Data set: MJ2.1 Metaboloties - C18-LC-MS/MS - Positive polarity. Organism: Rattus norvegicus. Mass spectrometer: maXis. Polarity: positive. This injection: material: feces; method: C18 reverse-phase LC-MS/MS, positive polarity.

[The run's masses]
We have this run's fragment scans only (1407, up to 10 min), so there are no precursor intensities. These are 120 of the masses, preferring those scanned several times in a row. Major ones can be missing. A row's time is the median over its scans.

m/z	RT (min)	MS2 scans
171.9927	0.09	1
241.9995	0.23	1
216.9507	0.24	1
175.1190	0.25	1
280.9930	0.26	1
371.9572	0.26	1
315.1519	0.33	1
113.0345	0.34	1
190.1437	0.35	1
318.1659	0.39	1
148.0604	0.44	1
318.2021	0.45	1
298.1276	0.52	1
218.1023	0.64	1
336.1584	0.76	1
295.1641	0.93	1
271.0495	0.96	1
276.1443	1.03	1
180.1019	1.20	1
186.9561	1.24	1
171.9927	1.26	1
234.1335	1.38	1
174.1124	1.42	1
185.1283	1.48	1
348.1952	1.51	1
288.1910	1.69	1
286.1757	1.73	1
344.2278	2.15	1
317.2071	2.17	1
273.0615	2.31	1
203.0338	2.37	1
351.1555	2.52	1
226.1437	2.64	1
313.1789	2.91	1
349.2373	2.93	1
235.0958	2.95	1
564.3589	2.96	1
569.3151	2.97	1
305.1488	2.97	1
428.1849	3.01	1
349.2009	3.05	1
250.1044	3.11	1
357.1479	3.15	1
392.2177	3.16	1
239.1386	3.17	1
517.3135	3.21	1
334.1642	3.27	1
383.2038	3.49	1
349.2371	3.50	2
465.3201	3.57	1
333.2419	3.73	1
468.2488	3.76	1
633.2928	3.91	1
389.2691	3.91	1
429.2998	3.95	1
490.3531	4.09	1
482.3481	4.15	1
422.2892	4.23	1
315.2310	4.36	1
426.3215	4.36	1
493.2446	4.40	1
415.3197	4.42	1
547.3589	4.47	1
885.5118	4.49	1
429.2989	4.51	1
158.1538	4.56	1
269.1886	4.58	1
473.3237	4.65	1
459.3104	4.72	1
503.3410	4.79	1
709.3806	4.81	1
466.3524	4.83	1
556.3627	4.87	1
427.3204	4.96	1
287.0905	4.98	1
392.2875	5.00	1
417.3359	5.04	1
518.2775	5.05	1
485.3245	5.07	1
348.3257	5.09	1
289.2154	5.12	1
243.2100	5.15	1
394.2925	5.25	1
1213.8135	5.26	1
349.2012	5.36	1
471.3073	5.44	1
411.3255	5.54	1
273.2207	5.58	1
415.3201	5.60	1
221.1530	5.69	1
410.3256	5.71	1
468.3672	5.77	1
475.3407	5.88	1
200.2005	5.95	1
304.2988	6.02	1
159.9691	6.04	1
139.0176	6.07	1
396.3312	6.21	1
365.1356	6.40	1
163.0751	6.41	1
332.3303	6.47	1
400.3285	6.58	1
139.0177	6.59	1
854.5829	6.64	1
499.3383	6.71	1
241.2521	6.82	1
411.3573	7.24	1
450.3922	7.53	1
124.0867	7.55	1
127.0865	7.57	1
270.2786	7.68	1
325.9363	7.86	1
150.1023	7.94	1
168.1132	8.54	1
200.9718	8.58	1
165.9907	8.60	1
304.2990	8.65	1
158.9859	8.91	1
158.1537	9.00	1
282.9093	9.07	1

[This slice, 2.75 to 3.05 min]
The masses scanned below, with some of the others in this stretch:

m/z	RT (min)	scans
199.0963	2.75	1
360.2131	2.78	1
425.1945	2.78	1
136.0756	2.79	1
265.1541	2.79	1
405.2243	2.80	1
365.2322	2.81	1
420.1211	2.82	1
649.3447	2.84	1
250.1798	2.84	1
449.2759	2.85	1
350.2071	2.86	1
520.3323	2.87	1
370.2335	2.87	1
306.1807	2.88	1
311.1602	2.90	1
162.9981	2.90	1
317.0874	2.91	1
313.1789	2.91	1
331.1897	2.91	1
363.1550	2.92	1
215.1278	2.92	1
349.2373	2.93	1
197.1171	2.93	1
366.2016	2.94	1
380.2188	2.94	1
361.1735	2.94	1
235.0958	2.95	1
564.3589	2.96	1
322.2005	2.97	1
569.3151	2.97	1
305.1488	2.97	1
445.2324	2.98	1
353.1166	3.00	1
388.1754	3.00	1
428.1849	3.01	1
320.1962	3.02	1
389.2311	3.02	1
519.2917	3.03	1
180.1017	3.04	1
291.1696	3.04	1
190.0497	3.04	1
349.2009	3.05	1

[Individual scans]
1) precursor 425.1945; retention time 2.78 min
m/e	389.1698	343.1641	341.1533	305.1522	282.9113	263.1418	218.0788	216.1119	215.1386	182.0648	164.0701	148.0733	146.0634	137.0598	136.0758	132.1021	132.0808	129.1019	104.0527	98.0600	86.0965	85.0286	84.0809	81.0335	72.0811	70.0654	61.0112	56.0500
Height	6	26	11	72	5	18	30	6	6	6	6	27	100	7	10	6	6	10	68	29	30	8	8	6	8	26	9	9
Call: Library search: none. Formula: undetermined. Losses from the precursor: C6H10O5 to 263.1418. Small ions: 136.0758 C8H10NO+, 132.1021 C6H14NO2+, 132.0808 C9H10N+, 98.0600 C5H8NO+, 86.0965 C5H12N+, 85.0286 C4H5O2+, 84.0809 C5H10N+, 81.0335 C5H5O+, 72.0811 C4H10N+, 70.0654 C4H8N+, 56.0500 C3H6N+.

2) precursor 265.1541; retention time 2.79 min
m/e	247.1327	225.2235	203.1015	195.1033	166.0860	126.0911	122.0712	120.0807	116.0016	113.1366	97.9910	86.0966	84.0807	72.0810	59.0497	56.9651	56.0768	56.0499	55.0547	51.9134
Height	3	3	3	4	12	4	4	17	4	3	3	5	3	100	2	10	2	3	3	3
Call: [M+H]+ of C14H20N2O3; probably Valylphenylalanine, CC(C)C(N)C(=O)NC(Cc1ccccc1)C(=O)O or a near isomer. Class: Carboxylic acids and derivatives.
Fragment ions:
- 72.0810 = C4H10N+
- 86.0966 = C5H12N+
- 120.0807 = C8H10N+
- 166.0860 = C9H12NO2+ loss of C5H9NO
Chance of each structure for C14H20N2O3 [M+H]+:
- Valylphenylalanine, CC(C)C(N)C(=O)NC(Cc1ccccc1)C(=O)O: 0.37
- none of these: 0.63

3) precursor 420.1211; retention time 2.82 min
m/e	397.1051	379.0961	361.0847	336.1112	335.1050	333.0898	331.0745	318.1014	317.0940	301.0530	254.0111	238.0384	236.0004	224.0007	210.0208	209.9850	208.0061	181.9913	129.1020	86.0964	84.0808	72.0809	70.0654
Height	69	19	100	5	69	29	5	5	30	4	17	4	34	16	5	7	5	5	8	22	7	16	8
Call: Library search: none. Formula: undetermined. Small ions: 86.0964 C5H12N+, 84.0808 C5H10N+, 72.0809 C4H10N+, 70.0654 C4H8N+.

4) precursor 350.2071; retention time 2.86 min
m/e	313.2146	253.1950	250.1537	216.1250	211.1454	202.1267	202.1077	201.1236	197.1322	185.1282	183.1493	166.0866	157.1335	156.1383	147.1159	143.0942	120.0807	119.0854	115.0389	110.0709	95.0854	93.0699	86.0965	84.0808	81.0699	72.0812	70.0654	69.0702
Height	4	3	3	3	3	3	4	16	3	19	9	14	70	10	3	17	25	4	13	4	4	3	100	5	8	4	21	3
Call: Likely formula C18H27N3O4 ([M+H]+, ion C18H28N3O4+). Class: Polypeptides.
Fragment ions:
- 70.0654 = C4H8N+
- 81.0699 = C6H9+
- 84.0808 = C5H10N+
- 86.0965 = C5H12N+
- 115.0389 = C5H7O3+
- 120.0807 = C8H10N+
- 156.1383 = C9H18NO+
- 157.1335 = C8H17N2O+
- 166.0866 = C9H12NO2+
- 183.1493 = C10H19N2O+
- 185.1282 = C9H17N2O2+
- 201.1236 = C9H17N2O3+
Chance of each structure for C18H27N3O4 [M+H]+:
- Leu-Ala-Phe, CC(C)CC(N)C(=O)NC(C)C(=O)NC(Cc1ccccc1)C(=O)O: 0.08
- Ala-Ile-Phe, CCC(C)C(NC(=O)C(C)N)C(=O)NC(Cc1ccccc1)C(=O)O: 0.04
- none of these: 0.88

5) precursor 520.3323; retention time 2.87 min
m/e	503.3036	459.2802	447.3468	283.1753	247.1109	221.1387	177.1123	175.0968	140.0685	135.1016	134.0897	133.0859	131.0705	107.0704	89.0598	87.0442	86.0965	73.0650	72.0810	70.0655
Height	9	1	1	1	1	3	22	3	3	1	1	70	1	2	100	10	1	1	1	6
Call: The ion is C22H50NO12+. Class: Organooxygen compounds.
Fragment ions:
- 87.0442 = C4H7O2+
- 89.0598 = C4H9O2+
- 133.0859 = C6H13O3+
- 177.1123 = C8H17O4+
- 503.3036 = C22H47O12+ loss of NH3

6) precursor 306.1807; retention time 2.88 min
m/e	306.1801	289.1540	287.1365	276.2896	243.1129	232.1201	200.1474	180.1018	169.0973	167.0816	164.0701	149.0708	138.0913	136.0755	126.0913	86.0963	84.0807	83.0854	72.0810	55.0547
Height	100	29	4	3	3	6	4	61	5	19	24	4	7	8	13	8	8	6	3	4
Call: The ion is C16H24N3O3+.
Fragment ions:
- 55.0547 = C4H7+
- 72.0810 = C4H10N+
- 83.0854 = C6H11+
- 84.0807 = C5H10N+
- 86.0963 = C5H12N+
- 126.0913 = C7H12NO+
- 136.0755 = C8H10NO+
- 138.0913 = C8H12NO+
- 149.0708 = C8H9N2O+
- 164.0701 = C9H10NO2+
- 167.0816 = C8H11N2O2+
- 169.0973 = C8H13N2O2+
- 180.1018 = C10H14NO2+
- 243.1129 = C14H15N2O2+
- 289.1540 = C16H21N2O3+ loss of NH3
- 306.1801 = C16H24N3O3+ (precursor)

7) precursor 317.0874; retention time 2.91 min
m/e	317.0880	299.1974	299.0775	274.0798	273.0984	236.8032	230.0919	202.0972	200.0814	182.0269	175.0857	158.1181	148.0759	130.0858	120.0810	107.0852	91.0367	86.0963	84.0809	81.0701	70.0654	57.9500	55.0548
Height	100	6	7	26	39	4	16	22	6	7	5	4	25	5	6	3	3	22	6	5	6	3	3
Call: Best ion formula, uncertain: C14H13N4O5+.
Fragment ions:
- 55.0548 = C4H7+
- 70.0654 = C4H8N+
- 81.0701 = C6H9+
- 120.0810 = C8H10N+
- 148.0759 = C9H10NO+
- 175.0857 = C10H11N2O+
- 200.0814 = C11H10N3O+
- 202.0972 = C11H12N3O+
- 230.0919 = C12H12N3O2+ loss of C2HNO3
- 273.0984 = C13H13N4O3+ loss of CO2
- 299.0775 = C14H11N4O4+ loss of H2O
- 317.0880 = C14H13N4O5+ (precursor)

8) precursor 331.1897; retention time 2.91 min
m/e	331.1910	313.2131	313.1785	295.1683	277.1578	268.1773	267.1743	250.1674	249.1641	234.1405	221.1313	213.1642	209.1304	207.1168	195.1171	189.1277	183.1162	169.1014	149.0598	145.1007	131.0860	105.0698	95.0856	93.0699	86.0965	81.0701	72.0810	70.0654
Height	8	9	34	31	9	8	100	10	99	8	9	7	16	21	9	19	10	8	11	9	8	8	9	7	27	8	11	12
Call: Level 4: C20H27O4+.
Fragment ions:
- 81.0701 = C6H9+
- 93.0699 = C7H9+
- 95.0856 = C7H11+
- 105.0698 = C8H9+
- 131.0860 = C10H11+
- 145.1007 = C11H13+
- 149.0598 = C9H9O2+
- 169.1014 = C13H13+
- 183.1162 = C14H15+
- 189.1277 = C13H17O+
- 195.1171 = C15H15+
- 213.1642 = C16H21+
- 221.1313 = C17H17+
- 249.1641 = C19H21+
- 267.1743 = C19H23O+ loss of CH2O2 + H2O
- 277.1578 = C20H21O+ loss of 3 H2O
- 295.1683 = C20H23O2+ loss of 2 H2O
- 313.1785 = C20H25O3+ loss of H2O
- 331.1910 = C20H27O4+ (precursor)

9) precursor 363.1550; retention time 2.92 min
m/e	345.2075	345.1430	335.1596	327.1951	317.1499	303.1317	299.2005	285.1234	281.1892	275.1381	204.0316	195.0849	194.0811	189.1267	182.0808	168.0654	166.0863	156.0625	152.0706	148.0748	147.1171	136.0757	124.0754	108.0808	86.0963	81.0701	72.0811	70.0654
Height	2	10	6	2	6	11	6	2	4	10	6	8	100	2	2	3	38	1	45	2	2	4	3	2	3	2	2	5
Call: Best ion formula, uncertain: C18H23N2O6+.
Fragment ions:
- 70.0654 = C4H8N+
- 136.0757 = C8H10NO+
- 152.0706 = C8H10NO2+
- 166.0863 = C9H12NO2+
- 194.0811 = C10H12NO3+
- 275.1381 = C15H19N2O3+ loss of C3H4O3
- 317.1499 = C17H21N2O4+ loss of CH2O2
- 335.1596 = C17H23N2O5+ loss of CO
- 345.1430 = C18H21N2O5+ loss of H2O

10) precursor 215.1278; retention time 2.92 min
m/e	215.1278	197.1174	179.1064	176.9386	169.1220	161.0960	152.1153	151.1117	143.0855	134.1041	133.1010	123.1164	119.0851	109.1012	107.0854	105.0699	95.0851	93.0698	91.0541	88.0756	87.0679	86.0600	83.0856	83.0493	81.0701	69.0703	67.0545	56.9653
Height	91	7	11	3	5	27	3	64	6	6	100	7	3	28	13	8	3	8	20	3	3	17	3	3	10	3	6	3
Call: Likely formula C11H18O4 ([M+H]+, ion C11H19O4+).
Fragment ions:
- 67.0545 = C5H7+
- 81.0701 = C6H9+
- 91.0541 = C7H7+
- 93.0698 = C7H9+
- 105.0699 = C8H9+
- 107.0854 = C8H11+
- 109.1012 = C8H13+
- 123.1164 = C9H15+ loss of C2H4O4
- 133.1010 = C10H13+
- 143.0855 = C11H11+
- 151.1117 = C10H15O+ loss of CH2O2 + H2O
- 161.0960 = C11H13O+ loss of 3 H2O
- 169.1220 = C10H17O2+ loss of CH2O2
- 179.1064 = C11H15O2+ loss of 2 H2O
- 197.1174 = C11H17O3+ loss of H2O
- 215.1278 = C11H19O4+ (precursor)

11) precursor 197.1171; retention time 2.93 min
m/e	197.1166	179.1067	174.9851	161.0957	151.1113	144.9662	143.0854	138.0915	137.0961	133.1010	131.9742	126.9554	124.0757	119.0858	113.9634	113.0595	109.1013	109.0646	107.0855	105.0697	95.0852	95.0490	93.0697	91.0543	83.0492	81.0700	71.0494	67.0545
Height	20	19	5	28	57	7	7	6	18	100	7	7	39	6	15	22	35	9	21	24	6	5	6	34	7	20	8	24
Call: Comes out with scan 10, and together they fit one molecule, C11H18O4, as [M+H]+ there and [M+H-H2O]+ here. So this ion is probably C11H17O3+.
Fragment ions:
- 67.0545 = C5H7+
- 71.0494 = C4H7O+
- 81.0700 = C6H9+
- 83.0492 = C5H7O+
- 91.0543 = C7H7+
- 93.0697 = C7H9+
- 95.0490 = C6H7O+
- 95.0852 = C7H11+
- 105.0697 = C8H9+ loss of C3H8O3
- 107.0855 = C8H11+ loss of C3H6O3
- 109.0646 = C7H9O+ loss of C4H8O2
- 109.1013 = C8H13+ loss of C3H4O3
- 113.0595 = C6H9O2+ loss of C5H8O
- 119.0858 = C9H11+ loss of C2H6O3
- 133.1010 = C10H13+ loss of CH2O2 + H2O
- 137.0961 = C9H13O+ loss of C2H4O2
- 143.0854 = C11H11+ loss of 3 H2O
- 151.1113 = C10H15O+ loss of CH2O2
- 161.0957 = C11H13O+ loss of 2 H2O
- 179.1067 = C11H15O2+ loss of H2O
- 197.1166 = C11H17O3+ (precursor)
Chance of each structure for C11H16O3 [M+H]+:
- Loliolide, CC1(C)CC(O)CC2(C)OC(=O)C=C12: 0.26
- 1-oxacyclododec-9-ene-2,12-dione, O=C1CC=CCCCCCCC(=O)O1: 0.04
- none of these: 0.70

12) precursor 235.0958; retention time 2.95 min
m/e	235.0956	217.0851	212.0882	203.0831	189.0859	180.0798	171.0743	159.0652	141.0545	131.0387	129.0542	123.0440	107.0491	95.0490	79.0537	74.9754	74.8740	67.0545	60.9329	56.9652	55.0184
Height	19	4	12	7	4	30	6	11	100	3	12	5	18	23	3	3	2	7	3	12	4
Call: Likely formula C13H14O4 ([M+H]+, ion C13H15O4+).
Fragment ions:
- 67.0545 = C5H7+
- 95.0490 = C6H7O+
- 107.0491 = C7H7O+
- 123.0440 = C7H7O2+
- 129.0542 = C6H9O3+
- 141.0545 = C7H9O3+ loss of C6H6O
- 159.0652 = C7H11O4+ loss of C6H4
- 235.0956 = C13H15O4+ (precursor)

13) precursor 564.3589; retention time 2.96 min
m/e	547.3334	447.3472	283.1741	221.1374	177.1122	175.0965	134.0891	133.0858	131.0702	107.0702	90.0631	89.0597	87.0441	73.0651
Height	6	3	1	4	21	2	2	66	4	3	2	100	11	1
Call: Neutral formula C24H50O13 ([M+NH4]+); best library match dodecaethylene glycol, SMILES OCCOCCOCCOCCOCCOCCOCCOCCOCCOCCOCCOCCO. Class: Organic oxygen compounds / Organooxygen compounds.
Fragment ions:
- 73.0651 = C4H9O+
- 87.0441 = C4H7O2+
- 89.0597 = C4H9O2+
- 131.0702 = C6H11O3+
- 133.0858 = C6H13O3+
- 175.0965 = C8H15O4+
- 177.1122 = C8H17O4+
- 221.1374 = C10H21O5+
- 547.3334 = C24H51O13+ loss of NH3

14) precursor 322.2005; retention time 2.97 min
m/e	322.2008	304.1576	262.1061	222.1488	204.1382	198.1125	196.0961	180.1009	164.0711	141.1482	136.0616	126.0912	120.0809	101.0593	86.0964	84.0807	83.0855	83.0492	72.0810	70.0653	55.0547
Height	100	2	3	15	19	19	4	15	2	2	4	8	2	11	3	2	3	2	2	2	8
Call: The ion is C18H28NO4+.
Fragment ions:
- 55.0547 = C4H7+
- 70.0653 = C4H8N+
- 72.0810 = C4H10N+
- 83.0492 = C5H7O+
- 83.0855 = C6H11+
- 84.0807 = C5H10N+
- 86.0964 = C5H12N+
- 101.0593 = C5H9O2+
- 120.0809 = C8H10N+
- 126.0912 = C7H12NO+
- 164.0711 = C9H10NO2+
- 180.1009 = C10H14NO2+
- 196.0961 = C10H14NO3+
- 198.1125 = C10H16NO3+
- 204.1382 = C13H18NO+
- 222.1488 = C13H20NO2+
- 322.2008 = C18H28NO4+ (precursor)

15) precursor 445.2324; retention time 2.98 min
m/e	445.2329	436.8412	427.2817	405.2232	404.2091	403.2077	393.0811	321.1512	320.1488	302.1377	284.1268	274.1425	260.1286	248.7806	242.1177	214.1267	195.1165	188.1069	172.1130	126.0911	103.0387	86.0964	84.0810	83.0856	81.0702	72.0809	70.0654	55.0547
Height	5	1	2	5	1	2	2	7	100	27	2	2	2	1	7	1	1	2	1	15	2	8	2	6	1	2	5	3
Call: Best ion formula, uncertain: C20H39NaO7P+. The call may need more than this one scan. Some main peaks are unassigned, so the spectrum may be mixed.

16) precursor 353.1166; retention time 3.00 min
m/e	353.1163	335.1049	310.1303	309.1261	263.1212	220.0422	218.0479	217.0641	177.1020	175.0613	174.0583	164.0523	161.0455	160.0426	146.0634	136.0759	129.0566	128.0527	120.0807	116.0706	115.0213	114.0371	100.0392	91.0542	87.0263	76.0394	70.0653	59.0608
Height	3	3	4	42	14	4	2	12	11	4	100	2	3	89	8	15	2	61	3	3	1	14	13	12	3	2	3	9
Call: [M+H]+ of C16H20N2O5S; best candidate, uncertain: Benzylpenicilloic acid, CC1(C)SC(C(NC(=O)Cc2ccccc2)C(=O)O)NC1C(=O)O. Class: Carboxylic acids and derivatives.
Fragment ions:
- 59.0608 = C2H7N2+
- 91.0542 = C7H7+
- 100.0392 = C4H6NO2+
- 114.0371 = C5H8NS+
- 128.0527 = C6H10NS+
- 136.0759 = C8H10NO+
- 146.0634 = C6H12NOS+
- 160.0426 = C6H10NO2S+
- 174.0583 = C7H12NO2S+
- 177.1020 = C10H13N2O+
- 217.0641 = C8H13N2O3S+
- 220.0422 = C11H10NO2S+
- 263.1212 = C14H19N2OS+ loss of C2H2O4
- 309.1261 = C15H21N2O3S+ loss of CO2
- 353.1163 = C16H21N2O5S+ (precursor)
Chance of each structure for C16H20N2O5S [M+H]+:
- Benzylpenicilloic acid, CC1(C)SC(C(NC(=O)Cc2ccccc2)C(=O)O)NC1C(=O)O: 0.70
- CC1(C)C(C(=O)O)N2C(=O)C(NC(=O)Cc3ccccc3)C2[SH]1O: 0.07
- none of these: 0.23

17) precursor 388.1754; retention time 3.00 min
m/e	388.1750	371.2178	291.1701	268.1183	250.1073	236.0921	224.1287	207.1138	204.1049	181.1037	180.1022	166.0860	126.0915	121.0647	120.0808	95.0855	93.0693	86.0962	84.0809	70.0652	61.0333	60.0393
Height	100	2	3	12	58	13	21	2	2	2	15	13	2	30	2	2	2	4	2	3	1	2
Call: The ion is C21H26NO6+.
Fragment ions:
- 70.0652 = C4H8N+
- 84.0809 = C5H10N+
- 86.0962 = C5H12N+
- 121.0647 = C8H9O+
- 166.0860 = C9H12NO2+
- 180.1022 = C10H14NO2+
- 224.1287 = C12H18NO3+
- 236.0921 = C12H14NO4+
- 250.1073 = C13H16NO4+
- 268.1183 = C13H18NO5+
- 388.1750 = C21H26NO6+ (precursor)

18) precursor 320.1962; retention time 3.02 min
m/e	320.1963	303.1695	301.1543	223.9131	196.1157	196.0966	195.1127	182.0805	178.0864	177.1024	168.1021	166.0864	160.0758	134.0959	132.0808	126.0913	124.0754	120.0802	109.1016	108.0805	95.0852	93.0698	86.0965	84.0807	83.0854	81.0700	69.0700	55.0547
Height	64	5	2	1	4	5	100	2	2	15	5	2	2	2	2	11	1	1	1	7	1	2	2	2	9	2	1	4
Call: Best ion formula, uncertain: C17H26N3O3+. This ion alone may not settle the call.
Fragment ions:
- 55.0547 = C4H7+
- 83.0854 = C6H11+
- 108.0805 = C7H10N+
- 126.0913 = C7H12NO+
- 168.1021 = C9H14NO2+
- 177.1024 = C10H13N2O+
- 195.1127 = C10H15N2O2+
- 196.0966 = C10H14NO3+
- 303.1695 = C17H23N2O3+ loss of NH3
- 320.1963 = C17H26N3O3+ (precursor)

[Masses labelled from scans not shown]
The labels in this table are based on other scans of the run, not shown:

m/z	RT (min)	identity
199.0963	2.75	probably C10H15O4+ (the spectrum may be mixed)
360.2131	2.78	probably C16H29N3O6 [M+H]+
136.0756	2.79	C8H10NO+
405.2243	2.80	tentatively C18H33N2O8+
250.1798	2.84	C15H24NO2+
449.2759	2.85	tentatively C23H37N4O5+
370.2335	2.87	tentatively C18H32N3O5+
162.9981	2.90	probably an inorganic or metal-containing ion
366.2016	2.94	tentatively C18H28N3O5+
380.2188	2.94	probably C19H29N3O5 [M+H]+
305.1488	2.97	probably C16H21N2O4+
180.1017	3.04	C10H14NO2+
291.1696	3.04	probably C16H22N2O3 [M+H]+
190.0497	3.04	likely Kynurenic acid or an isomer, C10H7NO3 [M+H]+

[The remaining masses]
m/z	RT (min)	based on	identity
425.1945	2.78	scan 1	unknown
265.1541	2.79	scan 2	likely Valylphenylalanine or an isomer, C14H20N2O3 [M+H]+
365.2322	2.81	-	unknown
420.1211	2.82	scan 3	unknown
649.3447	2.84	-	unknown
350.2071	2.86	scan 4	probably C18H27N3O4 [M+H]+
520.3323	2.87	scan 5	C22H50NO12+, in a PEG-type series, so probably a contaminant
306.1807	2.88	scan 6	C16H24N3O3+
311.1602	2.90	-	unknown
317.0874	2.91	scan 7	tentatively C14H13N4O5+
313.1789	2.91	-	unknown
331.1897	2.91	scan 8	C20H27O4+
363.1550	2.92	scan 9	tentatively C18H23N2O6+
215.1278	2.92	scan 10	probably C11H18O4 [M+H]+
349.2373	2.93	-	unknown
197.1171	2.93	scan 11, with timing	probably [M+H-H2O]+ of the molecule that gives 215.1278 (C11H18O4)
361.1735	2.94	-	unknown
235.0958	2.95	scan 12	probably C13H14O4 [M+H]+
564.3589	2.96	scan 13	putatively dodecaethylene glycol, C24H50O13 [M+NH4]+, usually a lab contaminant
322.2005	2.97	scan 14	C18H28NO4+
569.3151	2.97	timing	probably [M+Na]+ of the molecule that gives 564.3589 (putatively dodecaethylene glycol), usually a lab contaminant
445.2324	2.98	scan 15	tentatively C20H39NaO7P+ (the spectrum may be mixed)
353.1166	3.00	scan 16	tentatively Benzylpenicilloic acid, C16H20N2O5S [M+H]+
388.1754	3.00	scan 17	C21H26NO6+
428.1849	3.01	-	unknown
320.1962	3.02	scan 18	tentatively C17H26N3O3+
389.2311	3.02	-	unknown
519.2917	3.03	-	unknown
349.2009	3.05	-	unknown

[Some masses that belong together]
- At 2.92 min, 2 masses probably come from one molecule, C11H18O4: 215.1278 [M+H]+ and 197.1171 [M+H-H2O]+.
- At 2.96 min, 2 masses probably come from one molecule, putatively dodecaethylene glycol (C24H50O13), usually a lab contaminant: 564.3589 [M+NH4]+ and 569.3151 [M+Na]+.